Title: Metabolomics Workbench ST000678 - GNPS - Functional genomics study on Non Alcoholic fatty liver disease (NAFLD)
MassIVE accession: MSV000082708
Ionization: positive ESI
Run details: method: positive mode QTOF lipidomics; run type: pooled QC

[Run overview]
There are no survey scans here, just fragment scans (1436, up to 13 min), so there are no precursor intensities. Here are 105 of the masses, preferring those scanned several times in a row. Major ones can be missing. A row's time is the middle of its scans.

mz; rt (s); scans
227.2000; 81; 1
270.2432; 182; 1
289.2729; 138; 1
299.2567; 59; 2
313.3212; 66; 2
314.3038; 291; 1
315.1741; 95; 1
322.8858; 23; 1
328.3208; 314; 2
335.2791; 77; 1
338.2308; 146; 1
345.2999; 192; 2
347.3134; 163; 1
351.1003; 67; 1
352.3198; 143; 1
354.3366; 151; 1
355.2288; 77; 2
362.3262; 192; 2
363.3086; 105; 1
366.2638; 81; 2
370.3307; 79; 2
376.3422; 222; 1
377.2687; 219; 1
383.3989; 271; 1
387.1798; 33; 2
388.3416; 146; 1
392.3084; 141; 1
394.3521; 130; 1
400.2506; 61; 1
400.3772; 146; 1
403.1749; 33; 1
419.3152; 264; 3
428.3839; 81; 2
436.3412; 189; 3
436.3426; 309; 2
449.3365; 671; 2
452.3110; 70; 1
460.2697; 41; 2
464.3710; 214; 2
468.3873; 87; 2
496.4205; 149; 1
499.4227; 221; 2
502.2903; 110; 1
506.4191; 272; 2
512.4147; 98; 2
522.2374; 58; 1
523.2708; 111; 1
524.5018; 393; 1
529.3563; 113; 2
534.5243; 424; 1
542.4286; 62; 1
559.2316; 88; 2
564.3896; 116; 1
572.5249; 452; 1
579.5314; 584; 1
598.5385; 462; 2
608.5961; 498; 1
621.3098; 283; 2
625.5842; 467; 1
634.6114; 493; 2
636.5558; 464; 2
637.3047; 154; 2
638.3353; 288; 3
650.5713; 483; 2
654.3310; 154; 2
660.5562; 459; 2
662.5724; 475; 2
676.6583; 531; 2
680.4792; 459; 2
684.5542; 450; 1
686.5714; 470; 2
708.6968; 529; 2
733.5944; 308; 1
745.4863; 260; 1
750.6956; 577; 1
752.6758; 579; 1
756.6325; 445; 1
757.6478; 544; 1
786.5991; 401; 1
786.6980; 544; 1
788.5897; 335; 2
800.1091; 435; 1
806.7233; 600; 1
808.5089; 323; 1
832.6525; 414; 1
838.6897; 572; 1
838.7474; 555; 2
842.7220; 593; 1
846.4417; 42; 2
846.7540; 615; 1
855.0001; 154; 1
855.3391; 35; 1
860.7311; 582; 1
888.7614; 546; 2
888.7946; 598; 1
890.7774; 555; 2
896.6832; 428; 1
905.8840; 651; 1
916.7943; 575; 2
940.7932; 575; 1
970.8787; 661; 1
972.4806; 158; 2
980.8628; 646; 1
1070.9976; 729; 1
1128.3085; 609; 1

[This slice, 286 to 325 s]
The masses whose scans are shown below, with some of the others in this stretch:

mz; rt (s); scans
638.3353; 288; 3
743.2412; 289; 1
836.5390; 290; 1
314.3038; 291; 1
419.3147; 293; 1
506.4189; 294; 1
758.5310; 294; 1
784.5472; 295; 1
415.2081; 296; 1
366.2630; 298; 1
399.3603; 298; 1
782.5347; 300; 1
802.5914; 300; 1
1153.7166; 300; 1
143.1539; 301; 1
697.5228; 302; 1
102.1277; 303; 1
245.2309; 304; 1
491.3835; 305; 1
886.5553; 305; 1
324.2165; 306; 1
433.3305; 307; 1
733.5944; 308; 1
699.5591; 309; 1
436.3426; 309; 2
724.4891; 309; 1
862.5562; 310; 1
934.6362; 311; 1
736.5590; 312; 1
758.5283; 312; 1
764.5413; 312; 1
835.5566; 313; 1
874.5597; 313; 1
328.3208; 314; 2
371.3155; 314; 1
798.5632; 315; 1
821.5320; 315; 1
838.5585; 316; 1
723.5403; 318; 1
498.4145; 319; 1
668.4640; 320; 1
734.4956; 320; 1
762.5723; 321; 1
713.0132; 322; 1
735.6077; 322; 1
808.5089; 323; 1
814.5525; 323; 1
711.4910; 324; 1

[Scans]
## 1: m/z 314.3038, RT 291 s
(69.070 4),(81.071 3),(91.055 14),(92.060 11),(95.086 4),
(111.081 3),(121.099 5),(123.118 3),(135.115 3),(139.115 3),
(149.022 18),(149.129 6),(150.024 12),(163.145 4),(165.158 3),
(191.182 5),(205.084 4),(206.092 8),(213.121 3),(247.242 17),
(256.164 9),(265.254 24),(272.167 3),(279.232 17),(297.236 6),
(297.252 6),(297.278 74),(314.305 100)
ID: A weak lead: FA 18:1 methyl ester, C19H36O2, [M+NH4]+. This scan alone may not settle the call. Estimated probability 0.64.
Annotated peaks: 314.305 = precursor; 297.278 = C19H37O2+ (NH3 lost); 265.254 = C18H33O+; 247.242 = C18H31+; 95.086 = C7H11+; 91.055 = C7H7+; 69.070 = C5H9+

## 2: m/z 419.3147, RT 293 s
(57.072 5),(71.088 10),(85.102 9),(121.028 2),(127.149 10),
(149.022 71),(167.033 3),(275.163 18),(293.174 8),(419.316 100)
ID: [M+H]+ of C26H42O4; probably Diisononyl phthalate, CC(C)CCCCCCOC(=O)c1ccccc1C(=O)OCCCCCCC(C)C or a near isomer.

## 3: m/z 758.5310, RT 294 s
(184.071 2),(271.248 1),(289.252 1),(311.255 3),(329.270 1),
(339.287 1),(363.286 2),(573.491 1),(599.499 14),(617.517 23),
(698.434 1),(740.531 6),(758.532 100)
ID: Ion formula C41H77NO9P+; adduct and structure open. Estimated probability 0.90. Class: Glycerophospholipids.
Annotated peaks: 758.532 = precursor; 617.517 = C39H69O5+ (C2H8NO4P lost); 329.270 = C19H37O4+

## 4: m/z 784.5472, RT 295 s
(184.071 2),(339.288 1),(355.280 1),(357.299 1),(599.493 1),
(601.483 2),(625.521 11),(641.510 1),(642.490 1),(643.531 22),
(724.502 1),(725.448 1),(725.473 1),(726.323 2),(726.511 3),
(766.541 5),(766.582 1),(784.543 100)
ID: Ion formula probably C43H79NO9P+. Estimated probability 0.87. Class: Glycerophospholipids.
Annotated peaks: 784.543 = precursor; 766.541 = C43H77NO8P+ (H2O lost); 726.511 = C40H73NO8P+ (C3H6O lost); 725.473 = C40H70O9P+ (C3H9N lost); 643.531 = C41H71O5+ (C2H8NO4P lost); 625.521 = C41H69O4+; 601.483 = C38H65O5+ (C5H14NO4P lost); 339.288 = C21H39O3+

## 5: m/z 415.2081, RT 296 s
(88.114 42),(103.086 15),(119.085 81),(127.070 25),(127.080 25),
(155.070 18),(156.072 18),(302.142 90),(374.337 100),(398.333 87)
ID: Low-mass fragments fit 155.070 C8H11O3+, 103.086 C4H11N2O+. No confident formula. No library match.

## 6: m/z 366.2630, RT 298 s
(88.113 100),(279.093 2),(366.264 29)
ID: Ion formula probably C21H36NO4+. Estimated probability 0.85.
Annotated peaks: 366.264 = precursor; 88.113 = C5H14N+

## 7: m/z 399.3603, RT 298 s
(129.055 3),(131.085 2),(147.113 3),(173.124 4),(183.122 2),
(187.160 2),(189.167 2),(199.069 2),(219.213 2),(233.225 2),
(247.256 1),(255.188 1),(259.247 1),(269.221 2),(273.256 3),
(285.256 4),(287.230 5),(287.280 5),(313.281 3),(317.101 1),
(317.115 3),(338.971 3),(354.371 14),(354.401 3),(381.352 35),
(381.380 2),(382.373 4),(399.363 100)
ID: Likely formula C28H46O ([M+H]+, ion C28H47O+). Estimated probability 0.78. Class: Steroids and steroid derivatives.
Structure candidates for C28H46O [M+H]+, most likely first: episterol, C=C(CCC(C)C1CCC2C3=CCC4CC(O)CCC4(C)C3CCC21C)C(C)C 0.25; fecosterol, C=C(CCC(C)C1CCC2C3=C(CCC21C)C1(C)CCC(O)CC1CC3)C(C)C 0.13; 4alpha-methylzymosterol, CC(C)=CCCC(C)C1CCC2C3=C(CCC21C)C1(C)CCC(O)C(C)C1CC3 0.06; C=C(CCC(C)C1CCC2C3CCC4CC(O)CCC45CC35CCC12C)C(C)C 0.06; CC(C)C(C)CCC(C)C1CC=C2C3=CCC4CC(O)CCC4(C)C3CCC21C 0.05; none of these 0.45
Annotated peaks: 399.363 = precursor; 381.352 = C28H45+ (H2O lost); 285.256 = C21H33+ (C7H14O lost); 273.256 = C20H33+ (C8H14O lost); 233.225 = C17H29+ (C11H18O lost); 131.085 = C10H11+

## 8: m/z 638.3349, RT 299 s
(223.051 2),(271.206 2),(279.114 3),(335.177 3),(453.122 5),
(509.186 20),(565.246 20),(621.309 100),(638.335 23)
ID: Ion formula probably C33H54NO7P2+. Estimated probability 0.59.
Structure candidates for C33H50O7P2 [M+NH4]+, most likely first: CC(C)(C)c1ccc(OP2OCC3(CO2)COP(=O)(Oc2ccc(C(C)(C)C)cc2C(C)(C)C)OC3)c(C(C)(C)C)c1 0.39; none of these 0.61
Annotated peaks: 638.335 = precursor; 621.309 = C33H51O7P2+ (NH3 lost); 565.246 = C29H43O7P2+ (C4H11N lost); 509.186 = C25H35O7P2+ (C8H19N lost); 453.122 = C21H27O7P2+ (C12H27N lost)

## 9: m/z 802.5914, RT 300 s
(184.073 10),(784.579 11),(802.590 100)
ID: Ion formula probably C44H85NO9P+. Estimated probability 0.63.
Annotated peaks: 802.590 = precursor; 784.579 = C44H83NO8P+ (H2O lost); 184.073 = C5H15NO4P+

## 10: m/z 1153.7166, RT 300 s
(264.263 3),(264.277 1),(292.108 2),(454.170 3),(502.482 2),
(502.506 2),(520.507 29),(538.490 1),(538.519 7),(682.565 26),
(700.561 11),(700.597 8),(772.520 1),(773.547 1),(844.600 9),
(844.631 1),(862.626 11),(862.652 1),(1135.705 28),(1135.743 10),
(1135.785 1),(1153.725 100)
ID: Ion formula C57H105N2O21+; adduct and structure open. Estimated probability 0.91. Class: Sphingolipids.
Annotated peaks: 1153.725 = precursor; 1135.705 = C57H103N2O20+ (H2O lost); 862.626 = C46H88NO13+; 844.600 = C42H86NO15+; 773.547 = C41H77N2O11+; 502.482 = C30H64NO4+; 454.170 = C21H28NO10+

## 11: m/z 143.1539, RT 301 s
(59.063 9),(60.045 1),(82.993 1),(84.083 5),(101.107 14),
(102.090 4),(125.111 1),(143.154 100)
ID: Likely formula C8H18N2 ([M+H]+, ion C8H19N2+).

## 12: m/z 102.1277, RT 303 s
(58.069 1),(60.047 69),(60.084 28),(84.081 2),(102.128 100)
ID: Ion formula probably C6H16N+.

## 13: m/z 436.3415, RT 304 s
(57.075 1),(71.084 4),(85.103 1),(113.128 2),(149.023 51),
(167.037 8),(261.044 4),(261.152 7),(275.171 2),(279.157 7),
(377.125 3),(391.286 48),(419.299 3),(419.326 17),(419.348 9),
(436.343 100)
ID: [M+NH4]+ of C26H42O4; probably Diisononyl phthalate, CC(C)CCCCCCOC(=O)c1ccccc1C(=O)OCCCCCCC(C)C or a near isomer. Estimated probability 0.71. Class: Benzene and substituted derivatives. This scan alone may not settle the call.
Annotated peaks: 436.343 = precursor; 391.286 = C24H39O4+ (C2H7N lost); 279.157 = C16H23O4+ (C10H23N lost); 149.023 = C8H5O3+

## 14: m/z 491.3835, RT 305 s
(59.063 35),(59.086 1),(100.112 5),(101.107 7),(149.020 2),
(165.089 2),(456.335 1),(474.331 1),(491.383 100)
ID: Low-mass fragments fit 101.107 C5H13N2+, 100.112 C6H14N+. No confident formula. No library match.

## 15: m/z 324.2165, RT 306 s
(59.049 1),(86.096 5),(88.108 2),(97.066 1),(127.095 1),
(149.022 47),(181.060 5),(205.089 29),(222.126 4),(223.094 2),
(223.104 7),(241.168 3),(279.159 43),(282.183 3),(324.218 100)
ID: Ion formula probably C18H30NO4+. This scan alone may not settle the call. Estimated probability 0.78.
Annotated peaks: 324.218 = precursor; 279.159 = C16H23O4+ (C2H7N lost); 149.022 = C8H5O3+; 86.096 = C5H12N+

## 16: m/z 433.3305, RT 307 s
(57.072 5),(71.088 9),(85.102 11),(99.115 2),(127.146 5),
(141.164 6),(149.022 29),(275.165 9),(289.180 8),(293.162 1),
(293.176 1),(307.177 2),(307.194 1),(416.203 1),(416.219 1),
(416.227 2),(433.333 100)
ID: Ion formula C27H45O4+; adduct and structure open. This scan alone may not settle the call.

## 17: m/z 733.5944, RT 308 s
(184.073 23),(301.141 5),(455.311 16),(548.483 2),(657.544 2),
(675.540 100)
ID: Candidate ion formulas, none certain: C40H81N2O9+, score 0.08. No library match.

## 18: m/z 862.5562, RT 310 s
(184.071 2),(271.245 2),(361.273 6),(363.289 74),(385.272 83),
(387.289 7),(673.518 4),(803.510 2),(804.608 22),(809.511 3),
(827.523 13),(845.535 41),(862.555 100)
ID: Ion formula probably C48H81NO10P+.
Annotated peaks: 862.555 = precursor; 845.535 = C48H78O10P+ (NH3 lost); 827.523 = C48H76O9P+ (H2O + NH3 lost); 387.289 = C25H39O3+; 363.289 = C23H39O3+; 361.273 = C23H37O3+

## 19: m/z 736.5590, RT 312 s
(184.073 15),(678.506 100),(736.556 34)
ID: Ion formula probably C44H71N7NaO+. Estimated probability 0.80.
Annotated peaks: 736.556 = precursor; 678.506 = C42H65N5NaO+ (C2H6N2 lost)

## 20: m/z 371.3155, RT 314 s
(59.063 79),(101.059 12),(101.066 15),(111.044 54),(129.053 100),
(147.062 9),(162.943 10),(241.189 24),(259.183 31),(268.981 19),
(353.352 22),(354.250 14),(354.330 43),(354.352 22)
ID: Ion formula C22H43O4+; adduct and structure open.

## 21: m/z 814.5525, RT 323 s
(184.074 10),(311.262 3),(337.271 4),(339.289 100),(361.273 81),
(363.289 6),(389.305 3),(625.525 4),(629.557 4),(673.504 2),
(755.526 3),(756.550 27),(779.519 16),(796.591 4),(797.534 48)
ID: Ion formula C44H81NO10P+; adduct and structure open. Estimated probability 0.99. Class: Glycerophospholipids.
Annotated peaks: 797.534 = C44H78O10P+ (NH3 lost); 779.519 = C44H76O9P+ (H2O + NH3 lost); 756.550 = C42H79NO8P+ (C2H2O2 lost); 363.289 = C23H39O3+; 361.273 = C23H37O3+; 339.289 = C21H39O3+; 337.271 = C21H37O3+; 184.074 = C5H15NO4P+

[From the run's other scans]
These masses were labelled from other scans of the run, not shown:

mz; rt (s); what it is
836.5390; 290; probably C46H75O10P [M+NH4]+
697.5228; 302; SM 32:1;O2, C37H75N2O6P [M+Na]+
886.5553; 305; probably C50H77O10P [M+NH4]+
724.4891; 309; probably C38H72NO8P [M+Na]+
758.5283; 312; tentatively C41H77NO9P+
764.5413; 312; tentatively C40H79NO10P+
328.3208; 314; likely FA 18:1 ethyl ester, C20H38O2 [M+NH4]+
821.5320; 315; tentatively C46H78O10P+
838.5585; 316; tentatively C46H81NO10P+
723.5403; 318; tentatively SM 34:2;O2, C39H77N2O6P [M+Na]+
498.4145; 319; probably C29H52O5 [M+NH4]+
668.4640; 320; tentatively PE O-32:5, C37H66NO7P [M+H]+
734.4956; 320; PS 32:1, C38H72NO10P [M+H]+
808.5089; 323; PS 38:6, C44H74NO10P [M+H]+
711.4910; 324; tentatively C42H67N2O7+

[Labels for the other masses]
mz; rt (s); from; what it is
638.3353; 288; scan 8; tentatively C33H54NO7P2+
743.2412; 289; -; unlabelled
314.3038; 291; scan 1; tentatively FA 18:1 methyl ester, C19H36O2 [M+NH4]+
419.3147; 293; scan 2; likely Diisononyl phthalate or an isomer, C26H42O4 [M+H]+, usually a lab contaminant
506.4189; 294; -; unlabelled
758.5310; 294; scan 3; C41H77NO9P+
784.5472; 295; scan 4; tentatively C43H79NO9P+
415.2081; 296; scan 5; unlabelled
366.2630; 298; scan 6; tentatively C21H36NO4+
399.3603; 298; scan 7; probably C28H46O [M+H]+
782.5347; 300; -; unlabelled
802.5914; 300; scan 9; tentatively C44H85NO9P+
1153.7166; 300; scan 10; C57H105N2O21+
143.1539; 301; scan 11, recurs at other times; probably C8H18N2 [M+H]+ (perhaps background, or a peak's tail)
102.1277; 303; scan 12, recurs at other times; tentatively C6H16N+ (perhaps background, or a peak's tail)
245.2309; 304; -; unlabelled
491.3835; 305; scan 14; unlabelled
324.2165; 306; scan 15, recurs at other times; tentatively C18H30NO4+ (perhaps background, or a peak's tail)
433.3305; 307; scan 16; probably C27H45O4+
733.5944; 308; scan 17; unlabelled
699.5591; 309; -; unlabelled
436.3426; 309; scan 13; likely Diisononyl phthalate or an isomer, C26H42O4 [M+NH4]+, usually a lab contaminant
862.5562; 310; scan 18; tentatively C48H81NO10P+
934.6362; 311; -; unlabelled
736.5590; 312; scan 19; tentatively C44H71N7NaO+
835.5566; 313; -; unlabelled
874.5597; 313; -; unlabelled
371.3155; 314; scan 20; probably C22H43O4+
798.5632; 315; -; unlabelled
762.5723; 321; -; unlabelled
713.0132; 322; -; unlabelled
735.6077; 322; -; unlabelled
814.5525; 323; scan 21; C44H81NO10P+